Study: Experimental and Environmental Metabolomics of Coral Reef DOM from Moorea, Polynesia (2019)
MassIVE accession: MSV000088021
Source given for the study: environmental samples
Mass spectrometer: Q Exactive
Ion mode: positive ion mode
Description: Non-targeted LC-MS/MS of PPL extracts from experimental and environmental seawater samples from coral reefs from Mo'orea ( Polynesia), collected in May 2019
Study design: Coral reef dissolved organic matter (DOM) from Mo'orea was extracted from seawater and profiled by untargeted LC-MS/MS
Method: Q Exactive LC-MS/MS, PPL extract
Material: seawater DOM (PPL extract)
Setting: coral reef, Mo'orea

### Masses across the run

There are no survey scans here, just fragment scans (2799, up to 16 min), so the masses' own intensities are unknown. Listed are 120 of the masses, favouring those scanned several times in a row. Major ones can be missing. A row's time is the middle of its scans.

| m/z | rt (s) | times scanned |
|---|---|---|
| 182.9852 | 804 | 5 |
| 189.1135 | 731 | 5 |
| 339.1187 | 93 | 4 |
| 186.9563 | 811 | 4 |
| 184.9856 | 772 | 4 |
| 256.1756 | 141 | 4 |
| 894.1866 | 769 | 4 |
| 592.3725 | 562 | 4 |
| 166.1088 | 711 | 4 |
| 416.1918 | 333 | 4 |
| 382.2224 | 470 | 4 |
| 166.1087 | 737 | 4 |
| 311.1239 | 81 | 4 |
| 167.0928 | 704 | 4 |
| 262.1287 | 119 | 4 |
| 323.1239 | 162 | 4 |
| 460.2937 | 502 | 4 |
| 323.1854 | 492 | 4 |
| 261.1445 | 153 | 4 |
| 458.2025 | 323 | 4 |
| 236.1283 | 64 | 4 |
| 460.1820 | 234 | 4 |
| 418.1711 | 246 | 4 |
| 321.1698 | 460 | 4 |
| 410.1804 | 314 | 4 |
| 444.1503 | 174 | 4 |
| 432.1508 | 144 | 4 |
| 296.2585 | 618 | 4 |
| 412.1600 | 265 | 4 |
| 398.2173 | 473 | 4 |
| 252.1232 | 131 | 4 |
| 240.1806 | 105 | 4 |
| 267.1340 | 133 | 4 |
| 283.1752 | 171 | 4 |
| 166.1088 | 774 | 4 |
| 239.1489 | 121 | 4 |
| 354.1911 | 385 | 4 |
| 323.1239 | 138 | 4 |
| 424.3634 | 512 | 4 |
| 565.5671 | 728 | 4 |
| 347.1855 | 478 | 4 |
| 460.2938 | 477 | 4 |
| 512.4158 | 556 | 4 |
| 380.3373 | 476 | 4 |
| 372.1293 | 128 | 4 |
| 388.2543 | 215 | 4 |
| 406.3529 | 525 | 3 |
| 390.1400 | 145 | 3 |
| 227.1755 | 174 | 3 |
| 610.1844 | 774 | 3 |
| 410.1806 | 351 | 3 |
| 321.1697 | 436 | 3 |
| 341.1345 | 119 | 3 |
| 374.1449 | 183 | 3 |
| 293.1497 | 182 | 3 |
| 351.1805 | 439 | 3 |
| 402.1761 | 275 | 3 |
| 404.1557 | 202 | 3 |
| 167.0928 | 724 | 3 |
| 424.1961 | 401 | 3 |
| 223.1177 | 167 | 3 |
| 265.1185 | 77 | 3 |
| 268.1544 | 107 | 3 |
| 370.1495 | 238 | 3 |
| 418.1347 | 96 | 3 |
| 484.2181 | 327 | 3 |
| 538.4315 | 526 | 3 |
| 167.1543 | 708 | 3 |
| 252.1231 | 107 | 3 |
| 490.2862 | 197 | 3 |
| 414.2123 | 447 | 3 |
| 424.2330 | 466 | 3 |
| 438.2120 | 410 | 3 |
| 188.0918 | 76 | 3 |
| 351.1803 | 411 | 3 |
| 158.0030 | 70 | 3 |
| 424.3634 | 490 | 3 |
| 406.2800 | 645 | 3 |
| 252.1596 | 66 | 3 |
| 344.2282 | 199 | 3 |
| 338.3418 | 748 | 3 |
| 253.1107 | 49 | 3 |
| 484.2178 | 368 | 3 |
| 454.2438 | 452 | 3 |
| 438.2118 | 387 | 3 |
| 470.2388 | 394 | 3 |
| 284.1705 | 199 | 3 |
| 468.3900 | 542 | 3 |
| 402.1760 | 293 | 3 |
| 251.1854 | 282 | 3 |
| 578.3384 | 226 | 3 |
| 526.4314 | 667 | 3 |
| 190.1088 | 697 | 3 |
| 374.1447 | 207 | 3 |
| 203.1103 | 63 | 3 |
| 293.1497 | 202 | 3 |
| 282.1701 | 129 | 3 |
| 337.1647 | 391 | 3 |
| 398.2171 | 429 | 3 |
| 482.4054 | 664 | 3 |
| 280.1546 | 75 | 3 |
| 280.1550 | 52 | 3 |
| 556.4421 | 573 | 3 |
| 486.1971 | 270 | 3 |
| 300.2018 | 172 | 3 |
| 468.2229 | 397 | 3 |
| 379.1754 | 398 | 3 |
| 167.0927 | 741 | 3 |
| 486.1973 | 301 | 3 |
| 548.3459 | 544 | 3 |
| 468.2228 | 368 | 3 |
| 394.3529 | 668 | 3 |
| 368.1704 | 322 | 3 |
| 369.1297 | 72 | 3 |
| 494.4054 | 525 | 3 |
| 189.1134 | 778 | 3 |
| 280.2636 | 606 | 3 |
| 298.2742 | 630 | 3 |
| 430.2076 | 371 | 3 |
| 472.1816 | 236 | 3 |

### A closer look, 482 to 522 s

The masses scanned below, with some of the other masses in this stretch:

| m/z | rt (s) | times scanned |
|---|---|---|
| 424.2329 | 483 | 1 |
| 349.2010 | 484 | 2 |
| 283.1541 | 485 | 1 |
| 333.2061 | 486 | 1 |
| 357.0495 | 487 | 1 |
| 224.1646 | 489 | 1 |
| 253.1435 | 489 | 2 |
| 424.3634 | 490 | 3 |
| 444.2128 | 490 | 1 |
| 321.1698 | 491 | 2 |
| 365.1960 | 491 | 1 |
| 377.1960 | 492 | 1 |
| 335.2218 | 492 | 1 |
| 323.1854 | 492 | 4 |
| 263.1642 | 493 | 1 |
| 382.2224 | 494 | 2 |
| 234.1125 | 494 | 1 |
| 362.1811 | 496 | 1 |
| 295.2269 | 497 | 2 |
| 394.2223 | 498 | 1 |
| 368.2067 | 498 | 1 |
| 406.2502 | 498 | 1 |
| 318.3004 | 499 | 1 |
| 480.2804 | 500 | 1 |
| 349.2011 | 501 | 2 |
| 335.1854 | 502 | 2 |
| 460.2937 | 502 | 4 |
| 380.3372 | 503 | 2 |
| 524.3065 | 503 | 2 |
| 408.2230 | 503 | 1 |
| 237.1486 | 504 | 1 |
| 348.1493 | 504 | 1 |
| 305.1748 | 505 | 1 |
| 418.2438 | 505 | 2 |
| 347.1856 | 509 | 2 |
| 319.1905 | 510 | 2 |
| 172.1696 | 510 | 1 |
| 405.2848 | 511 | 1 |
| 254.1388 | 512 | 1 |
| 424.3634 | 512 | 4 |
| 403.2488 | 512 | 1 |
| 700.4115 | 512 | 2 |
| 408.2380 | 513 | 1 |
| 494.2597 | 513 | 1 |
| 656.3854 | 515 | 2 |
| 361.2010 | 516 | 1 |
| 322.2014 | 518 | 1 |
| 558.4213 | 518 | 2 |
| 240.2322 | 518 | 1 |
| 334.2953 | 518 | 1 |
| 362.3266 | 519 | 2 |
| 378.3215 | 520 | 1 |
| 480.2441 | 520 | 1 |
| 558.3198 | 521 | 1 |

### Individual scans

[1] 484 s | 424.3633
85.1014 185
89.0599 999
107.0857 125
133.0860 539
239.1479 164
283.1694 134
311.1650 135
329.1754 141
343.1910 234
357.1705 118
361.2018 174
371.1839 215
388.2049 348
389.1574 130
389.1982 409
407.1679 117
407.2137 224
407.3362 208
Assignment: [M+NH4]+ of C22H46O6; a weak lead is Laureth-5, CCCCCCCCCCCCOCCOCCOCCOCCOCCO or something close to it.

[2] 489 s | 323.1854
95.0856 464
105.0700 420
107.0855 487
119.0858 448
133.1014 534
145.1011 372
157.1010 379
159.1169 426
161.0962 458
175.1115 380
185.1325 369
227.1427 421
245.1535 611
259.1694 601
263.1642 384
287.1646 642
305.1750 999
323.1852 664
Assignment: Likely formula C18H26O5 ([M+H]+, ion C18H27O5+). Estimated probability 0.87.
Peaks: 95.0856: C7H11+; 105.0700: C8H9+; 107.0855: C8H11+; 119.0858: C9H11+; 133.1014: C10H13+; 145.1011: C11H13+; 157.1010: C12H13+; 159.1169: C12H15+; 161.0962: C11H13O+; 175.1115: C12H15O+; 185.1325: C14H17+; 227.1427: C16H19O+; 245.1535: C16H21O2+ (loss of C2H6O3); 259.1694: C17H23O2+ (loss of CH2O2 + H2O); 263.1642: C16H23O3+ (loss of C2H4O2); 287.1646: C18H23O3+ (loss of 2 H2O); 305.1750: C18H25O4+ (loss of H2O); 323.1852: C18H27O5+ (precursor)

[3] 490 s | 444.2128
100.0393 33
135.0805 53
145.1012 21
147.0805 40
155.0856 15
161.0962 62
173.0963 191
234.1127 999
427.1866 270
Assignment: The ion is C23H30N3O6+. Estimated probability 1.00. Class: Benzene and substituted derivatives.
Peaks: 135.0805: C9H11O+; 147.0805: C10H11O+; 161.0962: C11H13O+; 173.0963: C12H13O+; 234.1127: C13H16NO3+; 427.1866: C23H27N2O6+ (loss of NH3)

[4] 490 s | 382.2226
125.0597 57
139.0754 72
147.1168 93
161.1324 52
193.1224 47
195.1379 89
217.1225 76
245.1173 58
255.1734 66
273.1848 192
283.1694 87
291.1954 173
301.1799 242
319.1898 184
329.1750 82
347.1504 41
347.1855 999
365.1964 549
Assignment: Likely formula C20H28O6 ([M+NH4]+, ion C20H32NO6+). Estimated probability 0.99.
Peaks: 125.0597: C7H9O2+; 139.0754: C8H11O2+; 147.1168: C11H15+; 161.1324: C12H17+; 193.1224: C12H17O2+; 195.1379: C12H19O2+; 217.1225: C14H17O2+; 273.1848: C18H25O2+; 283.1694: C19H23O2+; 291.1954: C18H27O3+ (loss of C2H5NO3); 301.1799: C19H25O3+; 319.1898: C19H27O4+ (loss of CH5NO2); 329.1750: C20H25O4+ (loss of 2 H2O + NH3); 347.1855: C20H27O5+ (loss of H2O + NH3); 365.1964: C20H29O6+ (loss of NH3)

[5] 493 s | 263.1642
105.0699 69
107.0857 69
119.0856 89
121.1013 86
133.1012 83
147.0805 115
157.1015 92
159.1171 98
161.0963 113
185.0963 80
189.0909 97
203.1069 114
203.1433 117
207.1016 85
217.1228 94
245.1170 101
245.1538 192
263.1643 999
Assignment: Level 3: related to the [M+H-H2O]+ ion of artemisinin, CC1CCC2C(C)C(=O)OC3OC4(C)CCC1C32OO4, with +CH2 -O (-1.9793 Da). Ion formula C16H23O3+. The link is tentative.
Peaks: 105.0699: C8H9+; 107.0857: C8H11+; 119.0856: C9H11+; 121.1013: C9H13+; 133.1012: C10H13+; 147.0805: C10H11O+; 157.1015: C12H13+; 159.1171: C12H15+; 161.0963: C11H13O+; 189.0909: C12H13O2+ (loss of C4H10O); 203.1433: C14H19O+ (loss of C2H4O2); 207.1016: C12H15O3+ (loss of C4H8); 245.1538: C16H21O2+ (loss of H2O); 263.1643: C16H23O3+ (precursor)

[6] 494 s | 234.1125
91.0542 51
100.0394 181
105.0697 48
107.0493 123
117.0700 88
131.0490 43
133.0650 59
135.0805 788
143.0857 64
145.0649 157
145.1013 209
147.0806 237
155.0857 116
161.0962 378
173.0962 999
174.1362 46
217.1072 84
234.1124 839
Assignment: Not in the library, but it fragments like Metaxalone (Cc1cc(C)cc(OCC2CNC(=O)O2)c1) offset by +12.0000 = +C. So [M+H]+ of C13H15NO3. The scaffold is a hypothesis.
Peaks: 91.0542: C7H7+; 100.0394: C4H6NO2+; 105.0697: C8H9+; 107.0493: C7H7O+; 117.0700: C9H9+; 131.0490: C9H7O+; 135.0805: C9H11O+ (loss of C4H5NO2); 143.0857: C11H11+ (loss of C2H5NO3); 145.0649: C10H9O+ (loss of C3H7NO2); 145.1013: C11H13+ (loss of C2H3NO3); 147.0806: C10H11O+ (loss of C3H5NO2); 155.0857: C12H11+ (loss of CH5NO3); 161.0962: C11H13O+ (loss of C2H3NO2); 173.0962: C12H13O+ (loss of CH3NO2); 234.1124: C13H16NO3+ (precursor)

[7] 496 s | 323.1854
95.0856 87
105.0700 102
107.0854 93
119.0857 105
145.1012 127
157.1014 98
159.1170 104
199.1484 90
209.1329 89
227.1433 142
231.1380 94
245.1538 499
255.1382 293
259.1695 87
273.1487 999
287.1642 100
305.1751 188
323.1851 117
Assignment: Likely formula C18H26O5 ([M+H]+, ion C18H27O5+). Estimated probability 0.90.
Peaks: 95.0856: C7H11+; 105.0700: C8H9+; 107.0854: C8H11+; 119.0857: C9H11+; 145.1012: C11H13+; 157.1014: C12H13+; 159.1170: C12H15+; 199.1484: C15H19+; 209.1329: C16H17+; 227.1433: C16H19O+; 231.1380: C15H19O2+ (loss of C3H8O3); 245.1538: C16H21O2+ (loss of C2H6O3); 255.1382: C17H19O2+; 259.1695: C17H23O2+ (loss of CH2O2 + H2O); 273.1487: C17H21O3+; 287.1642: C18H23O3+ (loss of 2 H2O); 305.1751: C18H25O4+ (loss of H2O); 323.1851: C18H27O5+ (precursor)

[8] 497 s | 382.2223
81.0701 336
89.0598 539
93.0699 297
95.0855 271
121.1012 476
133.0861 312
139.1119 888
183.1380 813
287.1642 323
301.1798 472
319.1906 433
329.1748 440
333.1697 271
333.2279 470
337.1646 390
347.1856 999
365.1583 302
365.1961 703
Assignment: Likely formula C20H28O6 ([M+NH4]+, ion C20H32NO6+). Estimated probability 0.98.
Peaks: 81.0701: C6H9+; 89.0598: C4H9O2+; 93.0699: C7H9+; 95.0855: C7H11+; 121.1012: C9H13+; 133.0861: C6H13O3+; 139.1119: C9H15O+; 183.1380: C11H19O2+; 287.1642: C18H23O3+; 301.1798: C19H25O3+; 319.1906: C19H27O4+ (loss of CH5NO2); 329.1748: C20H25O4+ (loss of 2 H2O + NH3); 333.1697: C19H25O5+; 337.1646: C18H25O6+ (loss of C2H7N); 347.1856: C20H27O5+ (loss of H2O + NH3); 365.1961: C20H29O6+ (loss of NH3)

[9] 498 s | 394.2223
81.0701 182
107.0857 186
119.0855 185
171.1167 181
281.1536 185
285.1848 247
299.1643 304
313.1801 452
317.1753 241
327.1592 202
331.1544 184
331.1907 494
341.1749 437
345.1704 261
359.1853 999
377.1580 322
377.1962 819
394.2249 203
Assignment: Likely formula C21H28O6 ([M+NH4]+, ion C21H32NO6+). Estimated probability 0.96.
Peaks: 81.0701: C6H9+; 107.0857: C8H11+; 119.0855: C9H11+; 171.1167: C13H15+; 281.1536: C19H21O2+; 285.1848: C19H25O2+; 299.1643: C19H23O3+; 313.1801: C20H25O3+; 317.1753: C19H25O4+ (loss of C2H7NO2); 327.1592: C20H23O4+; 331.1544: C19H23O5+; 331.1907: C20H27O4+ (loss of CH5NO2); 341.1749: C21H25O4+ (loss of 2 H2O + NH3); 345.1704: C20H25O5+; 359.1853: C21H27O5+ (loss of H2O + NH3); 377.1962: C21H29O6+ (loss of NH3); 394.2249: C21H32NO6+ (precursor)

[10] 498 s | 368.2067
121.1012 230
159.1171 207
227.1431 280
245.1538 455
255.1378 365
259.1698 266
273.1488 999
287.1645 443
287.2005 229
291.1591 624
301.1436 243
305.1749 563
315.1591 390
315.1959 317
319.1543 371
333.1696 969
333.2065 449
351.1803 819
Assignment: Likely formula C19H26O6 ([M+NH4]+, ion C19H30NO6+). Estimated probability 0.98.
Peaks: 121.1012: C9H13+; 159.1171: C12H15+; 227.1431: C16H19O+; 245.1538: C16H21O2+; 255.1378: C17H19O2+; 259.1698: C17H23O2+; 273.1488: C17H21O3+; 287.1645: C18H23O3+; 291.1591: C17H23O4+ (loss of C2H7NO2); 301.1436: C18H21O4+; 305.1749: C18H25O4+ (loss of CH5NO2); 315.1591: C19H23O4+ (loss of 2 H2O + NH3); 319.1543: C18H23O5+; 333.1696: C19H25O5+ (loss of H2O + NH3); 351.1803: C19H27O6+ (loss of NH3)

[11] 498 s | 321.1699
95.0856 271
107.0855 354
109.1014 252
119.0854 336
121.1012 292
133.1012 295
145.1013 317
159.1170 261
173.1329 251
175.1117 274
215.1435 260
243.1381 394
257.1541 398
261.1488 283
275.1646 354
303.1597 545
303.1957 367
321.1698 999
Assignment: Likely formula C18H24O5 ([M+H]+, ion C18H25O5+). Estimated probability 0.90.
Peaks: 95.0856: C7H11+; 107.0855: C8H11+; 109.1014: C8H13+; 119.0854: C9H11+; 121.1012: C9H13+; 133.1012: C10H13+; 145.1013: C11H13+; 159.1170: C12H15+; 173.1329: C13H17+; 175.1117: C12H15O+; 215.1435: C15H19O+; 243.1381: C16H19O2+ (loss of C2H6O3); 257.1541: C17H21O2+ (loss of CH2O2 + H2O); 261.1488: C16H21O3+ (loss of C2H4O2); 275.1646: C17H23O3+ (loss of CH2O2); 303.1597: C18H23O4+ (loss of H2O); 321.1698: C18H25O5+ (precursor)

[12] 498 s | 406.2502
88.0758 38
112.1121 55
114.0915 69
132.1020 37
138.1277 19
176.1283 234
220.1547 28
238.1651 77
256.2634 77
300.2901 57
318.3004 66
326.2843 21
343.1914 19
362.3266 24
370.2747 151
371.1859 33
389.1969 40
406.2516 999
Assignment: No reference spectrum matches. No confident formula. Neutral losses: HCl to 370.2747. Small ions: 138.1277 C9H16N+, 132.1020 C6H14NO2+, 114.0915 C6H12NO+, 112.1121 C7H14N+, 88.0758 C4H10NO+.

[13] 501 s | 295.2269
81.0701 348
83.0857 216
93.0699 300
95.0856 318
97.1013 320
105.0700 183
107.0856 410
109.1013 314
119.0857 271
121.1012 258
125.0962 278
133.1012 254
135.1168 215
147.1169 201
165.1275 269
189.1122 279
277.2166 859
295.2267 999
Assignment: The ion is C18H31O3+. Estimated probability 1.00.
Peaks: 81.0701: C6H9+; 83.0857: C6H11+; 93.0699: C7H9+; 95.0856: C7H11+; 97.1013: C7H13+; 105.0700: C8H9+; 107.0856: C8H11+; 109.1013: C8H13+; 119.0857: C9H11+; 121.1012: C9H13+; 125.0962: C8H13O+; 133.1012: C10H13+; 135.1168: C10H15+; 147.1169: C11H15+; 165.1275: C11H17O+; 277.2166: C18H29O2+ (loss of H2O); 295.2267: C18H31O3+ (precursor)

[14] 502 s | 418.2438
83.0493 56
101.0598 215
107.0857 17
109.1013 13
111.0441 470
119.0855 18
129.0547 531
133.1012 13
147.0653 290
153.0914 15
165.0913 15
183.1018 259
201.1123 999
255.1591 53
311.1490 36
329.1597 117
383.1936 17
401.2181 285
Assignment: The ion is C20H36NO8+. Estimated probability 1.00.
Peaks: 83.0493: C5H7O+; 101.0598: C5H9O2+; 111.0441: C6H7O2+; 129.0547: C6H9O3+; 147.0653: C6H11O4+; 183.1018: C10H15O3+; 201.1123: C10H17O4+; 255.1591: C14H23O4+; 329.1597: C16H25O7+ (loss of C4H11NO); 401.2181: C20H33O8+ (loss of NH3)

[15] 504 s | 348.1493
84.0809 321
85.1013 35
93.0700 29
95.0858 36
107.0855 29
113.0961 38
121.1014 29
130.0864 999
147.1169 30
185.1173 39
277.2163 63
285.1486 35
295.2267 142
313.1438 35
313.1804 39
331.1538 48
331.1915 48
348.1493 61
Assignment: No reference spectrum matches. No confident formula. Small ions: 130.0864 C6H12NO2+, 84.0809 C5H10N+.

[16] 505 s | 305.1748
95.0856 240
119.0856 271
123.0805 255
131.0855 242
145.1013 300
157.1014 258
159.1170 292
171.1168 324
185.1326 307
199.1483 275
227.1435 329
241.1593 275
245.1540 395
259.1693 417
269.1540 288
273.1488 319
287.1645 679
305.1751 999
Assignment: The ion is C18H25O4+. Estimated probability 1.00.
Peaks: 95.0856: C7H11+; 119.0856: C9H11+; 123.0805: C8H11O+; 131.0855: C10H11+; 145.1013: C11H13+; 157.1014: C12H13+; 159.1170: C12H15+; 171.1168: C13H15+; 185.1326: C14H17+; 199.1483: C15H19+; 227.1435: C16H19O+ (loss of C2H6O3); 241.1593: C17H21O+ (loss of CH2O2 + H2O); 245.1540: C16H21O2+ (loss of C2H4O2); 259.1693: C17H23O2+ (loss of CH2O2); 269.1540: C18H21O2+ (loss of 2 H2O); 273.1488: C17H21O3+ (loss of CH4O); 287.1645: C18H23O3+ (loss of H2O); 305.1751: C18H25O4+ (precursor)

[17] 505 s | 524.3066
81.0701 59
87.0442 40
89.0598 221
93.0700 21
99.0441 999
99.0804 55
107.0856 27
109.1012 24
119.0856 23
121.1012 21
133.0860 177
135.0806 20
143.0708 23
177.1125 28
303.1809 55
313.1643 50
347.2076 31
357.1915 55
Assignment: Likely formula C24H42O11 ([M+NH4]+, ion C24H46NO11+). Estimated probability 0.95. Class: Organooxygen compounds.
Peaks: 81.0701: C6H9+; 87.0442: C4H7O2+; 89.0598: C4H9O2+; 99.0441: C5H7O2+; 99.0804: C6H11O+; 133.0860: C6H13O3+; 303.1809: C15H27O6+

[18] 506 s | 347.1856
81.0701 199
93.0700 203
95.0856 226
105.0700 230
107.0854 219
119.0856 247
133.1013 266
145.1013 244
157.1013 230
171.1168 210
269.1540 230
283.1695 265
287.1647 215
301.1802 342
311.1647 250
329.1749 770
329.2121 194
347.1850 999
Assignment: The ion is C20H27O5+. Estimated probability 1.00.
Peaks: 81.0701: C6H9+; 93.0700: C7H9+; 95.0856: C7H11+; 105.0700: C8H9+; 107.0854: C8H11+; 119.0856: C9H11+; 133.1013: C10H13+; 145.1013: C11H13+; 157.1013: C12H13+; 171.1168: C13H15+; 269.1540: C18H21O2+ (loss of C2H6O3); 283.1695: C19H23O2+ (loss of CH2O2 + H2O); 287.1647: C18H23O3+ (loss of C2H4O2); 301.1802: C19H25O3+ (loss of CH2O2); 311.1647: C20H23O3+ (loss of 2 H2O); 329.1749: C20H25O4+ (loss of H2O); 347.1850: C20H27O5+ (precursor)

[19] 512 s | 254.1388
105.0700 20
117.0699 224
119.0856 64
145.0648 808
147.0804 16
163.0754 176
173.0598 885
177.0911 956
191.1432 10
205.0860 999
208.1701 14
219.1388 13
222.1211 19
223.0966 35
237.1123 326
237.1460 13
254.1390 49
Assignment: The ion is C13H20NO4+. Estimated probability 1.00.
Peaks: 117.0699: C9H9+; 119.0856: C9H11+; 145.0648: C10H9O+; 163.0754: C10H11O2+ (loss of C3H9NO2); 173.0598: C11H9O2+; 177.0911: C11H13O2+ (loss of C2H7NO2); 205.0860: C12H13O3+; 237.1123: C13H17O4+ (loss of NH3); 254.1390: C13H20NO4+ (precursor)

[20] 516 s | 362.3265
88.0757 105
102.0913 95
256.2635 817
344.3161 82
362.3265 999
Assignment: Likely formula C20H43NO4 ([M+H]+, ion C20H44NO4+). Estimated probability 0.98.
Ranked candidates for C20H43NO4 [M+H]+: CCCCCCCCCCCCN(CCO)CCOCCOCCO (in silico) (15%); CCCCCCCCCCCCN(CCOCCO)CCOCCO (6%); not listed (79%)
Peaks: 88.0757: C4H10NO+; 102.0913: C5H12NO+; 256.2635: C16H34NO+; 344.3161: C20H42NO3+ (loss of H2O); 362.3265: C20H44NO4+ (precursor)

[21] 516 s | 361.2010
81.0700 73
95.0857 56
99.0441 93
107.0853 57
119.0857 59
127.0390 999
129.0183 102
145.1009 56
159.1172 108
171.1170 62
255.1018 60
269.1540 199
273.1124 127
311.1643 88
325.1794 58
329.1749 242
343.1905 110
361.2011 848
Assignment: The ion is C21H29O5+. Estimated probability 1.00.
Peaks: 81.0700: C6H9+; 95.0857: C7H11+; 99.0441: C5H7O2+; 107.0853: C8H11+; 119.0857: C9H11+; 127.0390: C6H7O3+; 129.0183: C5H5O4+; 145.1009: C11H13+; 159.1172: C12H15+; 171.1170: C13H15+; 269.1540: C18H21O2+ (loss of C3H8O3); 273.1124: C16H17O4+ (loss of C5H12O); 311.1643: C20H23O3+; 325.1794: C21H25O3+ (loss of 2 H2O); 329.1749: C20H25O4+ (loss of CH4O); 343.1905: C21H27O4+ (loss of H2O); 361.2011: C21H29O5+ (precursor)

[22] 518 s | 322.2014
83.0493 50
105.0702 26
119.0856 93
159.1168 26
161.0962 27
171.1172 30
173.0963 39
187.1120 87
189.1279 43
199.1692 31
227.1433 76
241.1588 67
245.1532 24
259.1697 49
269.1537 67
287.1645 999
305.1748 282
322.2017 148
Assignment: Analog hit: Psilostachyin B | C=C1C(=O)OC2C1CCC(C)=C1CCC(=O)OC12C | [M+NH4]+ | delta +42.0470 | +C3H6. Formula C18H24O4, [M+NH4]+. The formula is firmer than the structure.
Peaks: 105.0702: C8H9+; 119.0856: C9H11+; 159.1168: C12H15+; 161.0962: C11H13O+; 171.1172: C13H15+; 187.1120: C13H15O+; 189.1279: C13H17O+; 227.1433: C16H19O+; 241.1588: C17H21O+; 245.1532: C16H21O2+ (loss of C2H7NO2); 259.1697: C17H23O2+ (loss of CH5NO2); 269.1537: C18H21O2+ (loss of 2 H2O + NH3); 287.1645: C18H23O3+ (loss of H2O + NH3); 305.1748: C18H25O4+ (loss of NH3); 322.2017: C18H28NO4+ (precursor)

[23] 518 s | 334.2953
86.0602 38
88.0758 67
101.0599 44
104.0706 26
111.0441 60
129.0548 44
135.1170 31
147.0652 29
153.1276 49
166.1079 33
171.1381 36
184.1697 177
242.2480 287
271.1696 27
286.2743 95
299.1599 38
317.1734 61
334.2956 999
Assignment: The ion is C18H40NO4+. Estimated probability 0.98.
Peaks: 86.0602: C4H8NO+; 88.0758: C4H10NO+; 101.0599: C5H9O2+; 104.0706: C4H10NO2+; 111.0441: C6H7O2+; 129.0548: C6H9O3+; 135.1170: C10H15+; 147.0652: C6H11O4+; 153.1276: C10H17O+; 166.1079: C6H16NO4+; 171.1381: C10H19O2+; 242.2480: C15H32NO+ (loss of C3H8O3); 286.2743: C17H36NO2+ (loss of CH4O2); 334.2956: C18H40NO4+ (precursor)

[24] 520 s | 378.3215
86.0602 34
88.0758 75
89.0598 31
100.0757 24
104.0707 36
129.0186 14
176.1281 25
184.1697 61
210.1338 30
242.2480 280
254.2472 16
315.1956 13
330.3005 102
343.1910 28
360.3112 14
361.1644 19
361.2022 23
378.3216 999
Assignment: The ion is C20H44NO5+. Estimated probability 0.98.
Peaks: 86.0602: C4H8NO+; 88.0758: C4H10NO+; 100.0757: C5H10NO+; 104.0707: C4H10NO2+; 176.1281: C8H18NO3+; 184.1697: C11H22NO+; 210.1338: C8H20NO5+; 242.2480: C15H32NO+; 330.3005: C19H40NO3+ (loss of CH4O2); 360.3112: C20H42NO4+ (loss of H2O); 378.3216: C20H44NO5+ (precursor)

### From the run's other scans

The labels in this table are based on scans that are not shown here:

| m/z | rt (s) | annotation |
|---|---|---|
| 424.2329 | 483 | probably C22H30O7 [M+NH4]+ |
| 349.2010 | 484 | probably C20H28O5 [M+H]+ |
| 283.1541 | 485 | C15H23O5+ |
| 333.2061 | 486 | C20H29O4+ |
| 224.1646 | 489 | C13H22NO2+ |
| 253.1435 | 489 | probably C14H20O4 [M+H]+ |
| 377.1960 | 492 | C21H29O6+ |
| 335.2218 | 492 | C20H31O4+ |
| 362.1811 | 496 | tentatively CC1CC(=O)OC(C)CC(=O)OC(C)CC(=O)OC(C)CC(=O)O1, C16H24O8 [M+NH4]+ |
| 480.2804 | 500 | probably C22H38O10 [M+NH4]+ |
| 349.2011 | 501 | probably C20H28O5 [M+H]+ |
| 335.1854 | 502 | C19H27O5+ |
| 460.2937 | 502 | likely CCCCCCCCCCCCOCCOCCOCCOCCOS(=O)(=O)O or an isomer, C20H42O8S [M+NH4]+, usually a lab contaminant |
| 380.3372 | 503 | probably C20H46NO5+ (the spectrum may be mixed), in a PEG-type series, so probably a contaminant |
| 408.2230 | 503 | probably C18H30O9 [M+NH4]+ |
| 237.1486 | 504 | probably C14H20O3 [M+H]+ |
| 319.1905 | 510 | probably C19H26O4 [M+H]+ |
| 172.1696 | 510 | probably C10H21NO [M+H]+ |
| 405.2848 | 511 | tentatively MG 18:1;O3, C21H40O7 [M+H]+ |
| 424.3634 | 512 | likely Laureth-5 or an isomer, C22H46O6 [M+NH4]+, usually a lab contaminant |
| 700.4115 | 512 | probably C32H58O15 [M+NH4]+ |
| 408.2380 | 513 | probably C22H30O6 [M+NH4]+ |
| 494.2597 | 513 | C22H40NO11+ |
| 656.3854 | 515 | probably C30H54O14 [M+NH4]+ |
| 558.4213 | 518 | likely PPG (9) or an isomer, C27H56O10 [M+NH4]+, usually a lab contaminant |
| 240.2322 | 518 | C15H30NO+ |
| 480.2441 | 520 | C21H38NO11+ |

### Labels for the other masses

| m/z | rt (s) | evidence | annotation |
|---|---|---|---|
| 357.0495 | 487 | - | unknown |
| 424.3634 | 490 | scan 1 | tentatively Laureth-5 or an isomer, C22H46O6 [M+NH4]+, usually a lab contaminant |
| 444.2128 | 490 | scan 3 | C23H30N3O6+ |
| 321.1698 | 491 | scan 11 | probably C18H24O5 [M+H]+ |
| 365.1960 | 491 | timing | probably [M+H]+ of the molecule that gives 382.2224 (C20H28O6) |
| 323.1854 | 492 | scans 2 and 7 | probably C18H26O5 [M+H]+ |
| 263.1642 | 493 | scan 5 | C16H23O3+ |
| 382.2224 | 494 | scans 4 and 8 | probably C20H28O6 [M+NH4]+ |
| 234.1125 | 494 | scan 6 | probably C13H15NO3 [M+H]+ |
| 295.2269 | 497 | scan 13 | C18H31O3+ |
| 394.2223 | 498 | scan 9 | probably C21H28O6 [M+NH4]+ |
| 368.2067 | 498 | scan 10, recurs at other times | probably C19H26O6 [M+NH4]+ (perhaps background, or a peak's tail) |
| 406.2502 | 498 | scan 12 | unknown |
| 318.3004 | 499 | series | probably a PEG-type polymer or detergent, in a series with steps of C2H4O |
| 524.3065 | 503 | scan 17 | probably C24H42O11 [M+NH4]+ |
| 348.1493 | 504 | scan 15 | unknown |
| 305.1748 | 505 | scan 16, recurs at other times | C18H25O4+ (perhaps background, or a peak's tail) |
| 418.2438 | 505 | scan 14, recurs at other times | C20H36NO8+ (perhaps background, or a peak's tail) |
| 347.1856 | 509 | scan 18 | C20H27O5+ |
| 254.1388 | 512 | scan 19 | C13H20NO4+ |
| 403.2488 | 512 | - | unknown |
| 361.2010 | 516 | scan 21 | C21H29O5+ |
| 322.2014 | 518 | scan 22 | probably C18H24O4 [M+NH4]+ |
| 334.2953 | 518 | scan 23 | C18H40NO4+ |
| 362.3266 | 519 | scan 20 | probably C20H43NO4 [M+H]+, in a PEG-type series, so probably a contaminant |
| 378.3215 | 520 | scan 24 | C20H44NO5+ |
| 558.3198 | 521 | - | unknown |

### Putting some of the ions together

- At 494 s, 2 masses probably come from one molecule, C20H28O6: 382.2224 [M+NH4]+ and 365.1960 [M+H]+.